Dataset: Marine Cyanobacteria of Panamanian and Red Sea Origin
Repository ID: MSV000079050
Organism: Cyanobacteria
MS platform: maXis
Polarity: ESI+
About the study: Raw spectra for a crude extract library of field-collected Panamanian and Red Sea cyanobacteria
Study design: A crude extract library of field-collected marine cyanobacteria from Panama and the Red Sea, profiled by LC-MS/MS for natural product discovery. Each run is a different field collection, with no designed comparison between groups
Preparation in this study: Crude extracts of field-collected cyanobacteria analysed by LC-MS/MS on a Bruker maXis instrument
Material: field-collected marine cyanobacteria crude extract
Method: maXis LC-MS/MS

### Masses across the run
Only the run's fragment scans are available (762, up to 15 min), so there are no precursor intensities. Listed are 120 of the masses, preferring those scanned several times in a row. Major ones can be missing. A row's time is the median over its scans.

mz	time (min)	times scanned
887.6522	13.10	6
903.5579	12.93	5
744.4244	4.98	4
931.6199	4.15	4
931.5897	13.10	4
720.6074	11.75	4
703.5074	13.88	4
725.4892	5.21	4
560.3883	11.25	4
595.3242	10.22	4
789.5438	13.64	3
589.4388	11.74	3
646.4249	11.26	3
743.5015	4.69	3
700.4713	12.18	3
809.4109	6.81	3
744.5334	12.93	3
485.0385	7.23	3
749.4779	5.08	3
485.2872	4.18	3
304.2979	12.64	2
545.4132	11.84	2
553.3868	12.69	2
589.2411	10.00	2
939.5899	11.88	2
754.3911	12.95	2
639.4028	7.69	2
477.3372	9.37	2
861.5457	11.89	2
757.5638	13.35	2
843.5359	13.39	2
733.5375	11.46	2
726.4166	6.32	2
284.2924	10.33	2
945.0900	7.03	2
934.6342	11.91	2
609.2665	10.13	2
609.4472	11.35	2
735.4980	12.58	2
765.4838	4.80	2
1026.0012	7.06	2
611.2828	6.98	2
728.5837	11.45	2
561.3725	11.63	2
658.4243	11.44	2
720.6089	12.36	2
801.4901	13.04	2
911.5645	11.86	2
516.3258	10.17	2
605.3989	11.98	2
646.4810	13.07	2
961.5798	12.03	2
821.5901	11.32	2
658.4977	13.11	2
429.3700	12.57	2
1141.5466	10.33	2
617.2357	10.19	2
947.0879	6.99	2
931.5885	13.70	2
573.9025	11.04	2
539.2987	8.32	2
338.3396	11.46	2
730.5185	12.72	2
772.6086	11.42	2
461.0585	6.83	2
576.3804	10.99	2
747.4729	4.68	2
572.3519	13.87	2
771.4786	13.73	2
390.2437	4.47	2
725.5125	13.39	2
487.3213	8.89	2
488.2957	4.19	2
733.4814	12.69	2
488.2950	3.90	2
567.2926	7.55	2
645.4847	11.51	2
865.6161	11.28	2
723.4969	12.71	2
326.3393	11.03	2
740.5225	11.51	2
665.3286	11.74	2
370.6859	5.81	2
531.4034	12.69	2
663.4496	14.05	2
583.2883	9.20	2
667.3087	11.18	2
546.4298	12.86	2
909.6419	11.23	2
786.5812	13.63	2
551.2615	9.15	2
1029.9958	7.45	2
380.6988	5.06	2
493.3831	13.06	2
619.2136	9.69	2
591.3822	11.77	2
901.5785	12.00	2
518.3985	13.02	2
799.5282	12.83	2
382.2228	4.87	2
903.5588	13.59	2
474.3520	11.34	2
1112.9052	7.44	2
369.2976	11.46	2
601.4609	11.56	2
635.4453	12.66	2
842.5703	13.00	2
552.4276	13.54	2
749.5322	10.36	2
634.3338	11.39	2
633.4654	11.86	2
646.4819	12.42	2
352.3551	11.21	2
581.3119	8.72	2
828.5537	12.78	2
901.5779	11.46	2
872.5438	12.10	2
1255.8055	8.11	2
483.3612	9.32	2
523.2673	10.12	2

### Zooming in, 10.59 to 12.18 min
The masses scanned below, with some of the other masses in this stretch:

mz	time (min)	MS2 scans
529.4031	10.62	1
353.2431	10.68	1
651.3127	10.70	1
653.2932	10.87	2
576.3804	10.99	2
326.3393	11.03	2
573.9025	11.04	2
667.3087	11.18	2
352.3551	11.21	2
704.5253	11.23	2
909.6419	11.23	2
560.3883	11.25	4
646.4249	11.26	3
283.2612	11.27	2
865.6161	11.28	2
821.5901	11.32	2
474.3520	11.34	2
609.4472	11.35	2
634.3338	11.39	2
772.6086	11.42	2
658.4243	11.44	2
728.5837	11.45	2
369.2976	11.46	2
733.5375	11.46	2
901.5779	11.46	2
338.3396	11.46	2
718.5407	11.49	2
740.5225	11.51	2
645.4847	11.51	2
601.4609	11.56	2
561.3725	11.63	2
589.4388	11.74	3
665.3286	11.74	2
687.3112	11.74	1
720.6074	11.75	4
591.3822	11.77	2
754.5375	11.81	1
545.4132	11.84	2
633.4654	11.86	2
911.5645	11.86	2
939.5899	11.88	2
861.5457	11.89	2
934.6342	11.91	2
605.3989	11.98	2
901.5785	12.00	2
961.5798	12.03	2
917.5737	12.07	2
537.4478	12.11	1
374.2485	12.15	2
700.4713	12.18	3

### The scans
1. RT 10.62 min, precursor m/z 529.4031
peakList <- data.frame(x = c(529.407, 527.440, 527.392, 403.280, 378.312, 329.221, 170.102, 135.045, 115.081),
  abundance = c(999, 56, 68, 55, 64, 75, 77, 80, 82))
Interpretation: Tentative composition C28H58NaO7+. Another ion of the same compound would help confirm this.

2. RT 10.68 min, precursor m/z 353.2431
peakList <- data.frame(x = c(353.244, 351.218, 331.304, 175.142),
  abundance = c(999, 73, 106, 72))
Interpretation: The ion is C22H34NaO2+. Another ion of the same compound would help confirm this.

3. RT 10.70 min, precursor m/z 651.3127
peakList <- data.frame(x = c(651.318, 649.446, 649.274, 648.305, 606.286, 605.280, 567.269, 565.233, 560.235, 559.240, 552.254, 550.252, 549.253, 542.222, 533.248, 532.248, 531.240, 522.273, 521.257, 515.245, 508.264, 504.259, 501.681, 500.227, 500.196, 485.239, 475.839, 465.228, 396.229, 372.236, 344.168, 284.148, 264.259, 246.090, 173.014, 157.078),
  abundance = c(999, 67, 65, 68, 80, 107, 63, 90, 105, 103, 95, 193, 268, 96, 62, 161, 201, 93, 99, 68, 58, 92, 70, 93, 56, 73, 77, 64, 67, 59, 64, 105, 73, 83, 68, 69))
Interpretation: Likely formula C38H42N4O6 ([M+H]+, ion C38H43N4O6+). A better scan would help confirm this. Confidence 0.71.
Peak assignments: 157.078 = C10H9N2+ | 284.148 = C14H22NO5+ | 344.168 = C23H22NO2+ | 500.227 = C34H30NO3+ | 522.273 = C33H36N3O3+ | 531.240 = C33H31N4O3+ | 533.248 = C34H33N2O4+ | 549.253 = C33H33N4O4+ | 550.252 = C37H32N3O2+ | 552.254 = C33H34N3O5+ | 565.233 = C34H33N2O6+ | 605.280 = C36H37N4O5+ | 651.318 = precursor

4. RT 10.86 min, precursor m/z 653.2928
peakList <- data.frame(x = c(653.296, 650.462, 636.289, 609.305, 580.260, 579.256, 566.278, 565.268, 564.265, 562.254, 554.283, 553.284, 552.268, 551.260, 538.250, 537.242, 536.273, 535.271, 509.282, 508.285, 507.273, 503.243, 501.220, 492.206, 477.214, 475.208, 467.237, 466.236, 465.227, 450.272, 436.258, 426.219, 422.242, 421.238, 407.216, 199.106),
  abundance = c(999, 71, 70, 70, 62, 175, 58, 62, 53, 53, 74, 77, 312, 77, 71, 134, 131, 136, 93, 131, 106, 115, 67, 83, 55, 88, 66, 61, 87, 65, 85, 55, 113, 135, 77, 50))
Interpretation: Likely formula C37H40N4O7 ([M+H]+, ion C37H41N4O7+). A better scan would help confirm this. Confidence 0.76.
Peak assignments: 422.242 = C25H32N3O3+ | 436.258 = C26H34N3O3+ | 450.272 = C27H36N3O3+ | 501.220 = C33H29N2O3+ | 509.282 = C33H37N2O3+ | 537.242 = C33H33N2O5+ | 553.284 = C33H37N4O4+ | 609.305 = C36H41N4O5+ | 653.296 = precursor

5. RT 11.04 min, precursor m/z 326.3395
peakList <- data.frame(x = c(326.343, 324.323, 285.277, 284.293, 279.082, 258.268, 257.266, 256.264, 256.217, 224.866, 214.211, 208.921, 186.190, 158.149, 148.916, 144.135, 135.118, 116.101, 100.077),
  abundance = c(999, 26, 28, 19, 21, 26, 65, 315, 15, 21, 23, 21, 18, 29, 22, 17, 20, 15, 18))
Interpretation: Likely amylamine-C16:0, CCCCCCCCCCCCCCCC(=O)NCCCCC or a close isomer (C21H43NO, [M+H]+). A better scan would help confirm this. Confidence 0.71.
Chance of each structure for C21H43NO [M+H]+: amylamine-C16:0, CCCCCCCCCCCCCCCC(=O)NCCCCC 0.16 | other 0.84
Peak assignments: 100.077 = C5H10NO+ | 135.118 = C10H15+ | 256.264 = C16H34NO+ | 284.293 = C18H38NO+ | 326.343 = precursor

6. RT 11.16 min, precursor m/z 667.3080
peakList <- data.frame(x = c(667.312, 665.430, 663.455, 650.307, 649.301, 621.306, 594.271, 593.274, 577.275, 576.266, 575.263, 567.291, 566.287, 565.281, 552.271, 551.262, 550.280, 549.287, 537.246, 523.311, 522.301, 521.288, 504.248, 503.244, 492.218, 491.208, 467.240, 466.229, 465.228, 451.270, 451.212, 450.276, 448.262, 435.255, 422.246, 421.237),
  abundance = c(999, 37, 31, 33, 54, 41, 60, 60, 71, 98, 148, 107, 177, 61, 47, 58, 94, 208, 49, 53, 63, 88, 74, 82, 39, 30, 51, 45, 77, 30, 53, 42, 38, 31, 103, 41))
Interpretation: Likely formula C38H42N4O7 ([M+H]+, ion C38H43N4O7+). Confidence 0.89. Likely class: Tetrapyrroles and derivatives.
Chance of each structure for C38H42N4O7 [M+H]+: C=Cc1c(C)c2cc3nc(c4c5nc(cc6[nH]c(cc1[nH]2)c(C)c6CC)C(C)=C5C(=O)OC4(O)C(=O)OCC)C(CCC(=O)OCC)C3C 0.44 | COC(=O)CCC1=C(C)C2=NC1=CC1=NC(=Cc3[nH]c(c(=C(C)O)c3C)=CC3=NC(=C2)C(CCC(=O)OC)=C3C)C(C)=C1CCC(=O)OC 0.06 | CCOC(=O)CC(O)=c1c(C)c2[nH]c1=CC1=NC(=CC3=NC(=CC4=NC(=C2)C(C)=C4CCC(=O)OC)C(CCC(=O)OC)=C3C)C(C)=C1C 0.04 | other 0.46
Peak assignments: 537.246 = C32H33N4O4+ | 550.280 = C32H40NO7+ | 551.262 = C33H35N4O4+ | 565.281 = C34H37N4O4+ | 575.263 = C35H35N4O4+ | 576.266 = C32H38N3O7+ | 593.274 = C35H37N4O5+ | 621.306 = C37H41N4O5+ | 649.301 = C38H41N4O6+ | 667.312 = precursor

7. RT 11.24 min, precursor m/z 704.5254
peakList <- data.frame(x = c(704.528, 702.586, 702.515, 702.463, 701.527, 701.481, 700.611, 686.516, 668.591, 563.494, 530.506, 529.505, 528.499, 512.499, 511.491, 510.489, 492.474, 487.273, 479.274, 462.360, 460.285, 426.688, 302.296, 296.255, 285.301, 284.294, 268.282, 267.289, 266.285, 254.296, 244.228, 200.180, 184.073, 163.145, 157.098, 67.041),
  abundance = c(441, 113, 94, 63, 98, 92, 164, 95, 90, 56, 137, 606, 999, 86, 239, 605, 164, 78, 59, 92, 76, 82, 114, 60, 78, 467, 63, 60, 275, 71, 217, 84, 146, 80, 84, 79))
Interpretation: Likely Alpha-Galactouronosylceramide II, CCCCCCCCCCCCCCCC(O)C(COC1OC(C(=O)O)C(O)C(O)C1O)NC(=O)C(O)CCCCCCCCCCCC or a close isomer (C38H73NO10, [M+H]+). Confidence 0.71.
Peak assignments: 244.228 = C14H30NO2+ | 266.285 = C18H36N+ | 284.294 = C18H38NO+ | 492.474 = C32H62NO2+ | 510.489 = C32H64NO3+ | 512.499 = C32H66NO3+ | 528.499 = C32H66NO4+ | 563.494 = C32H67O7+ | 686.516 = C38H72NO9+ | 704.528 = precursor

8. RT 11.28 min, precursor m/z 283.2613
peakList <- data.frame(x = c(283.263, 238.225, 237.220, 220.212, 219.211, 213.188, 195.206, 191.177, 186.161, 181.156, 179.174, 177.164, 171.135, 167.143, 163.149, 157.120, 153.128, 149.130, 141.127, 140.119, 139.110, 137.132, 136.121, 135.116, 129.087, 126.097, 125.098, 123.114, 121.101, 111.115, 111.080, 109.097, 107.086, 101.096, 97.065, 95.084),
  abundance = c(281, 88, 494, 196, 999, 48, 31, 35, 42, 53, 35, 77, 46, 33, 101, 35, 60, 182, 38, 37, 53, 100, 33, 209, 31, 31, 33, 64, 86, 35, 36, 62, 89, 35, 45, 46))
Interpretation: Likely formula C18H34O2 ([M+H]+, ion C18H35O2+). Confidence 0.85. Likely class: Fatty Acyls.
Peak assignments: 95.084 = C7H11+ | 97.065 = C6H9O+ | 107.086 = C8H11+ | 121.101 = C9H13+ | 135.116 = C10H15+ | 137.132 = C10H17+ | 139.110 = C9H15O+ | 153.128 = C10H17O+ | 219.211 = C16H27+ | 237.220 = C16H29O+ | 283.263 = precursor

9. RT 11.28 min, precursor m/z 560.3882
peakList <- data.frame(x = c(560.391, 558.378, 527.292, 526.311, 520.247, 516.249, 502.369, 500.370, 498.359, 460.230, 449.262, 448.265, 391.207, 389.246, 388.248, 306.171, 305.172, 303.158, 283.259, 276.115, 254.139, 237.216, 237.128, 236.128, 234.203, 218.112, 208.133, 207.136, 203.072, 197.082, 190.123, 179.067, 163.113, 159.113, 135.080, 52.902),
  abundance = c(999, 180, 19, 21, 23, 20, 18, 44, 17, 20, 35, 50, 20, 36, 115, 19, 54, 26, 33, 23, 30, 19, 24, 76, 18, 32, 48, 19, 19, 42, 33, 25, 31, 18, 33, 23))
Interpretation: Likely formula C31H55NO6 ([M+Na]+, ion C31H55NNaO6+). A better scan would help confirm this. Confidence 0.78.
Peak assignments: 163.113 = C11H15O+ | 179.067 = C8H12NaO3+ | 190.123 = C12H16NO+ | 197.082 = C10H13O4+ | 203.072 = C12H11O3+ | 237.216 = C14H30NaO+ | 388.248 = C21H35NNaO4+ | 391.207 = C20H32NaO6+ | 448.265 = C23H39NNaO6+ | 500.370 = C29H51NNaO4+ | 560.391 = precursor

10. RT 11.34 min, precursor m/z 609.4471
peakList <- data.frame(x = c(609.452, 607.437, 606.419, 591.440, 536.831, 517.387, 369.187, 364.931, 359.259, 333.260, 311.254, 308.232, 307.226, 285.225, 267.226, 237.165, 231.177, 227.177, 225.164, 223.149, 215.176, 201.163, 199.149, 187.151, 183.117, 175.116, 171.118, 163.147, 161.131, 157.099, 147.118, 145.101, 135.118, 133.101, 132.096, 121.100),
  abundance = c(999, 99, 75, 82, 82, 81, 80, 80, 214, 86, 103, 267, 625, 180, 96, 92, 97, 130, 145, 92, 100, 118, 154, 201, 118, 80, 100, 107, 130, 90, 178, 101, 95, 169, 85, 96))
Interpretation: Tentative composition C39H61O5+.
Peak assignments: 121.100 = C9H13+ | 133.101 = C10H13+ | 135.118 = C10H15+ | 145.101 = C11H13+ | 147.118 = C11H15+ | 161.131 = C12H17+ | 163.147 = C12H19+ | 171.118 = C13H15+ | 183.117 = C14H15+ | 199.149 = C15H19+ | 201.163 = C15H21+ | 223.149 = C17H19+ | 225.164 = C17H21+ | 227.177 = C17H23+ | 231.177 = C16H23O+ | 237.165 = C18H21+ | 307.226 = C19H31O3+ | 359.259 = C23H35O3+ | 517.387 = C32H53O5+ | 591.440 = C39H59O4+ | 609.452 = precursor

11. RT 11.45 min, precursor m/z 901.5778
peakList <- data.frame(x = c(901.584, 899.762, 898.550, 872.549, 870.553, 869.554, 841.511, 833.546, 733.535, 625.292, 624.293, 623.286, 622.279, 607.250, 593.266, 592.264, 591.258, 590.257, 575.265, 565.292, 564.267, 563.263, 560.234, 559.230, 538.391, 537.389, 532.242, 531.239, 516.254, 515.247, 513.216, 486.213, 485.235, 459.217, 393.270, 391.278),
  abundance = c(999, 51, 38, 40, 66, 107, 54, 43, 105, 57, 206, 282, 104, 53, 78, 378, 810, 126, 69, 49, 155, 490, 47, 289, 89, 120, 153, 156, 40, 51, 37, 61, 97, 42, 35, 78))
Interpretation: Likely formula C56H76N4O6 ([M+H]+, ion C56H77N4O6+). Confidence 0.71.
Chance of each structure for C56H76N4O6 [M+H]+: C=CC1=C(C)C2=NC1=CC1=NC(=CC3=C(C)C4=C(O)C(OC)(C(=O)OC)C(=C5NC(=C2)C(C)C5CCC(=O)OCC=C(C)CCCC(C)CCCC(C)CCCC(C)C)C4=N3)C(CC)=C1C 0.19 | other 0.81
Peak assignments: 393.270 = C17H37N4O6+ | 486.213 = C32H28N3O2+ | 531.239 = C33H31N4O3+ | 532.242 = C30H34N3O6+ | 559.230 = C34H31N4O4+ | 563.263 = C34H35N4O4+ | 565.292 = C37H41O5+ | 575.265 = C35H35N4O4+ | 590.257 = C37H36NO6+ | 591.258 = C35H35N4O5+ | 607.250 = C35H35N4O6+ | 623.286 = C36H39N4O6+ | 841.511 = C54H69N2O6+ | 869.554 = C55H73N4O5+ | 872.549 = C55H74N3O6+ | 901.584 = precursor

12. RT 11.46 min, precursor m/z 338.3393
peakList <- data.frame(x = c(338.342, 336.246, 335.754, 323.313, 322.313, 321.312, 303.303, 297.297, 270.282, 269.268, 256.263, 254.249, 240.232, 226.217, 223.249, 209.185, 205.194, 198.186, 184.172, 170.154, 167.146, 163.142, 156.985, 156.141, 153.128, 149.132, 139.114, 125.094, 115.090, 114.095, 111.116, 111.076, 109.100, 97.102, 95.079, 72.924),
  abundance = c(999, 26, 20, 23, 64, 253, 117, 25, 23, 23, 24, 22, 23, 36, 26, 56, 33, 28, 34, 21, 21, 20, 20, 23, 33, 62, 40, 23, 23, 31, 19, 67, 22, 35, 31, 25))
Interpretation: Likely the lipid FA 22:1 amide (C22H43NO, [M+H]+). Confidence 0.89.
Peak assignments: 97.102 = C7H13+ | 109.100 = C8H13+ | 111.116 = C8H15+ | 149.132 = C11H17+ | 153.128 = C10H17O+ | 170.154 = C10H20NO+ | 198.186 = C12H24NO+ | 226.217 = C14H28NO+ | 240.232 = C15H30NO+ | 254.249 = C16H32NO+ | 256.263 = C16H34NO+ | 270.282 = C17H36NO+ | 303.303 = C22H39+ | 321.312 = C22H41O+ | 338.342 = precursor

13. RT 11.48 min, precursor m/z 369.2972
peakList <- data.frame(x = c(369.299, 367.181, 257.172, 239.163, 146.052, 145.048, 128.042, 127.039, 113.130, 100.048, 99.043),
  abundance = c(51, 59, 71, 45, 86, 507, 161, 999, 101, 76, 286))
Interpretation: Likely formula C22H40O4 ([M+H]+, ion C22H41O4+). Confidence 0.73.
Peak assignments: 99.043 = C5H7O2+ | 127.039 = C6H7O3+ | 145.048 = C6H9O4+ | 239.163 = C14H23O3+ | 257.172 = C14H25O4+ | 369.299 = precursor

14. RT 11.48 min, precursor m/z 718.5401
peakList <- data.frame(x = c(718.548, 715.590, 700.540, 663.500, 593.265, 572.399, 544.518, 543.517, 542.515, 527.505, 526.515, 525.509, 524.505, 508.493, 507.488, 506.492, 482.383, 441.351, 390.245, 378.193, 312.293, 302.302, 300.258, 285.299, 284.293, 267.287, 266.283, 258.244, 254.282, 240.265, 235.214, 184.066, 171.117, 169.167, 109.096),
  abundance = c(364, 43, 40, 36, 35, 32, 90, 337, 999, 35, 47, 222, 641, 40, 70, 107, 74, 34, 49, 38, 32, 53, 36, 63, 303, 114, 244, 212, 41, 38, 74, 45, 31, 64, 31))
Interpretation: Likely CCCCCCCCCCCCCCCC(O)C(COC1OC(C(=O)O)C(O)C(O)C1O)NC(=O)C(O)CCCCCCCCCCCCC or a close isomer (C39H75NO10, [M+H]+). Confidence 0.73. Likely class: Sphingolipids.
Peak assignments: 254.282 = C17H36N+ | 258.244 = C15H32NO2+ | 266.283 = C18H36N+ | 284.293 = C18H38NO+ | 482.383 = C28H52NO5+ | 506.492 = C33H64NO2+ | 507.488 = C37H63+ | 508.493 = C36H62N+ | 524.505 = C33H66NO3+ | 542.515 = C33H68NO4+ | 700.540 = C39H74NO9+ | 718.548 = precursor

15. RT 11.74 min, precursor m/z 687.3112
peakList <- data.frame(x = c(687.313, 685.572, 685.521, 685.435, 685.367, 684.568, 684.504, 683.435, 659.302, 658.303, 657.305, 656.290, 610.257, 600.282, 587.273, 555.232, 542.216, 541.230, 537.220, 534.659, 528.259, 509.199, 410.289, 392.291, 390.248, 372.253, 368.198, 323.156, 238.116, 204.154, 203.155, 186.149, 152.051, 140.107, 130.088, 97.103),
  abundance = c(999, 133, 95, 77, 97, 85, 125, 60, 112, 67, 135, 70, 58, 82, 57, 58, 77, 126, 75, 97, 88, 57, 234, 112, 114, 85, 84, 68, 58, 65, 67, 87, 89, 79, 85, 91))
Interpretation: The ion is C39H44N4NaO6+. Another ion of the same compound would help confirm this.

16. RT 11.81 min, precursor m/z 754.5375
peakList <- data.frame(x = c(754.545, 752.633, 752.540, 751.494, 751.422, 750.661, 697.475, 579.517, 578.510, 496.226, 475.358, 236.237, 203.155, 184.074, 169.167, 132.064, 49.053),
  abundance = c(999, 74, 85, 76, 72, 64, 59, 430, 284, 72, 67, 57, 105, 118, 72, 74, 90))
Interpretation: Likely formula C40H77NO10 ([M+Na]+, ion C40H77NNaO10+). Confidence 0.85. Likely class: Sphingolipids. Another ion of the same compound would help confirm this.
Peak assignments: 132.064 = C5H10NO3+ | 475.358 = C26H51O7+ | 578.510 = C34H69NNaO4+ | 754.545 = precursor

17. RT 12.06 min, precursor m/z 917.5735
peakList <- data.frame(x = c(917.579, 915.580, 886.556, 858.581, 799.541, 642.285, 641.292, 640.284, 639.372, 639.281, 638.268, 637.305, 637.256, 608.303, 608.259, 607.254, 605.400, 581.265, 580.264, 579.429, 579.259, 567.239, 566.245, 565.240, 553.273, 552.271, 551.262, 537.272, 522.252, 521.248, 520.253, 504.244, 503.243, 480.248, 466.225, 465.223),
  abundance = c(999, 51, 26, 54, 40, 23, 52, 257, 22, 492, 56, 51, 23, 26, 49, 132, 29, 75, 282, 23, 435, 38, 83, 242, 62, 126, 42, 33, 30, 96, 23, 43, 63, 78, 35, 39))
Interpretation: Tentative composition C56H77N4O7+. Confidence 0.63.
Chance of each structure for C56H76N4O7 [M+H]+: C=Cc1c(C)c2cc3nc(c4c5nc(cc6[nH]c(cc1[nH]2)c(C)c6CC)C(C)=C5C(=O)OC4(OC)C(=O)OC)C(CCC(=O)OCC=C(C)CCCC(C)CCCC(C)CCCC(C)C)C3C 0.50 | other 0.50
Peak assignments: 520.253 = C34H34NO4+ | 551.262 = C33H35N4O4+ | 565.240 = C33H33N4O5+ | 567.239 = C35H35O7+ | 579.259 = C34H35N4O5+ | 580.264 = C36H38NO6+ | 607.254 = C35H35N4O6+ | 608.303 = C38H42NO6+ | 637.305 = C37H41N4O6+ | 639.281 = C36H39N4O7+ | 641.292 = C36H41N4O7+ | 858.581 = C55H76N3O5+ | 917.579 = precursor

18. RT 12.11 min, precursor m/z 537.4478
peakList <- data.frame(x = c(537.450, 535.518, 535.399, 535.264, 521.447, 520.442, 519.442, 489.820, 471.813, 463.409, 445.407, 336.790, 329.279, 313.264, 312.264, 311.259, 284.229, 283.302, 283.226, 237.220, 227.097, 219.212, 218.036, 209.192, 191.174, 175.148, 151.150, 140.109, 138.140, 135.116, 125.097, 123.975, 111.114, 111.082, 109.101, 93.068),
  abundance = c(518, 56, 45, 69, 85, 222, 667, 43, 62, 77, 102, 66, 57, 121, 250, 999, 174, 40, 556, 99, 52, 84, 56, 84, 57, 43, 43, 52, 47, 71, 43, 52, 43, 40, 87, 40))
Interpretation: Tentative composition C33H61O5+.
Peak assignments: 109.101 = C8H13+ | 125.097 = C8H13O+ | 135.116 = C10H15+ | 175.148 = C13H19+ | 209.192 = C14H25O+ | 219.212 = C16H27+ | 237.220 = C16H29O+ | 283.226 = C17H31O3+ | 311.259 = C19H35O3+ | 445.407 = C30H53O2+ | 463.409 = C30H55O3+ | 519.442 = C33H59O4+ | 537.450 = precursor

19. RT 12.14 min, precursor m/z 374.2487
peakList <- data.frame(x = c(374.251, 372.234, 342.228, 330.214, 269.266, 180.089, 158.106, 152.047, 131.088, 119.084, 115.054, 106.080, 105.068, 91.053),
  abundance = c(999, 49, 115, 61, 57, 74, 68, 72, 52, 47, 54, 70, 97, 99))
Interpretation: Tentatively Curacin A, C=CCC(CCC(C)=CC=CCCC=CC1CSC(C2CC2C)=N1)OC or a related isomer (C23H35NOS, [M+H]+). Confidence 0.53.
Chance of each structure for C23H35NOS [M+H]+: Curacin A, C=CCC(CCC(C)=CC=CCCC=CC1CSC(C2CC2C)=N1)OC 0.36 | C=CCCC1=NC(C=CCCC=CC=C(C)CCC(CC=C)OC)CS1 0.12 | C=CCC(CCC(C)=CC=CCCC=Cc1csc(C(C)(C)C)n1)OC 0.05 | other 0.47
Peak assignments: 91.053 = C7H7+ | 105.068 = C8H9+ | 115.054 = C9H7+ | 119.084 = C9H11+ | 131.088 = C7H15S+ | 342.228 = C22H32NS+ | 374.251 = precursor

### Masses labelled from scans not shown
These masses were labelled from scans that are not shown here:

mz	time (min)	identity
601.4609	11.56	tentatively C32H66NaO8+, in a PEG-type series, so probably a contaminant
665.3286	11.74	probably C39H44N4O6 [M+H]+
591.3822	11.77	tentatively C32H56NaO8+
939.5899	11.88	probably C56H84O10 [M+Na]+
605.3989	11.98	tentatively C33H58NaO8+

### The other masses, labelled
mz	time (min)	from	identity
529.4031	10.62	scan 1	tentatively C28H58NaO7+
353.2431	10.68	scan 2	probably C22H34NaO2+
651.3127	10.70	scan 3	probably C38H42N4O6 [M+H]+
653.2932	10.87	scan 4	probably C37H40N4O7 [M+H]+
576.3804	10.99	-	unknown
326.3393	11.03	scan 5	likely amylamine-C16:0 or an isomer, C21H43NO [M+H]+, usually a lab contaminant
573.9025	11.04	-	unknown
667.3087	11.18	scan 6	probably C38H42N4O7 [M+H]+
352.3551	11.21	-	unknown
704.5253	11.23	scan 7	likely Alpha-Galactouronosylceramide II or an isomer, C38H73NO10 [M+H]+
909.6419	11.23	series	likely a PEG-type polymer or detergent, one of a series with steps of C2H4O
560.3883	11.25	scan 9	probably C31H55NO6 [M+Na]+
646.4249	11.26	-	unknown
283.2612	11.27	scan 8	probably C18H34O2 [M+H]+
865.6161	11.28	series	likely a PEG-type polymer or detergent, one of a series with steps of C2H4O
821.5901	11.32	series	likely a PEG-type polymer or detergent, one of a series with steps of C2H4O
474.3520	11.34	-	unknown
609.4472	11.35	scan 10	tentatively C39H61O5+
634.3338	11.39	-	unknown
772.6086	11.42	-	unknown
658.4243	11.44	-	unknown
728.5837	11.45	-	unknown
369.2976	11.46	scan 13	probably C22H40O4 [M+H]+
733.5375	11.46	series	likely a PEG-type polymer or detergent, one of a series with steps of C2H4O
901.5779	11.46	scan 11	probably C56H76N4O6 [M+H]+
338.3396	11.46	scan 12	likely FA 22:1 amide, C22H43NO [M+H]+, usually a lab contaminant
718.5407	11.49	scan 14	likely CCCCCCCCCCCCCCCC(O)C(COC1OC(C(=O)O)C(O)C(O)C1O)NC(=O)C(O)CCCCCCCCCCCCC or an isomer, C39H75NO10 [M+H]+
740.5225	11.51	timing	probably [M+Na]+ of the molecule that gives 718.5407 (C39H75NO10)
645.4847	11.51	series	likely a PEG-type polymer or detergent, one of a series with steps of C2H4O
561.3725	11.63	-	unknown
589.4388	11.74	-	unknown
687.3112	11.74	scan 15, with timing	probably [M+Na]+ of the molecule that gives 665.3286 (C39H44N4O6)
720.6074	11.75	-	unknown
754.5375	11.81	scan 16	probably C40H77NO10 [M+Na]+
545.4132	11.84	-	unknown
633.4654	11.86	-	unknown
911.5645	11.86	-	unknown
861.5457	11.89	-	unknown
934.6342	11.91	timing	probably [M+NH4]+ of the molecule that gives 939.5899 (C56H84O10)
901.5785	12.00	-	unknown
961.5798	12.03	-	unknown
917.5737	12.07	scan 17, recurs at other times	tentatively C56H77N4O7+ (perhaps background, or a peak's tail)
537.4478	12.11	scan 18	tentatively C33H61O5+
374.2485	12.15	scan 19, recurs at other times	tentatively Curacin A or an isomer, C23H35NOS [M+H]+ (perhaps background, or a peak's tail)
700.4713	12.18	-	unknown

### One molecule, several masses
- At 11.49 min, 2 masses probably come from one molecule, likely CCCCCCCCCCCCCCCC(O)C(COC1OC(C(=O)O)C(O)C(O)C1O)NC(=O)C(O)CCCCCCCCCCCCC or an isomer (C39H75NO10): 718.5407 [M+H]+ and 740.5225 [M+Na]+.
- At 11.74 min, 2 masses probably come from one molecule, C39H44N4O6: 665.3286 [M+H]+ and 687.3112 [M+Na]+.
- At 11.88 min, 2 masses probably come from one molecule, C56H84O10: 939.5899 [M+Na]+ and 934.6342 [M+NH4]+.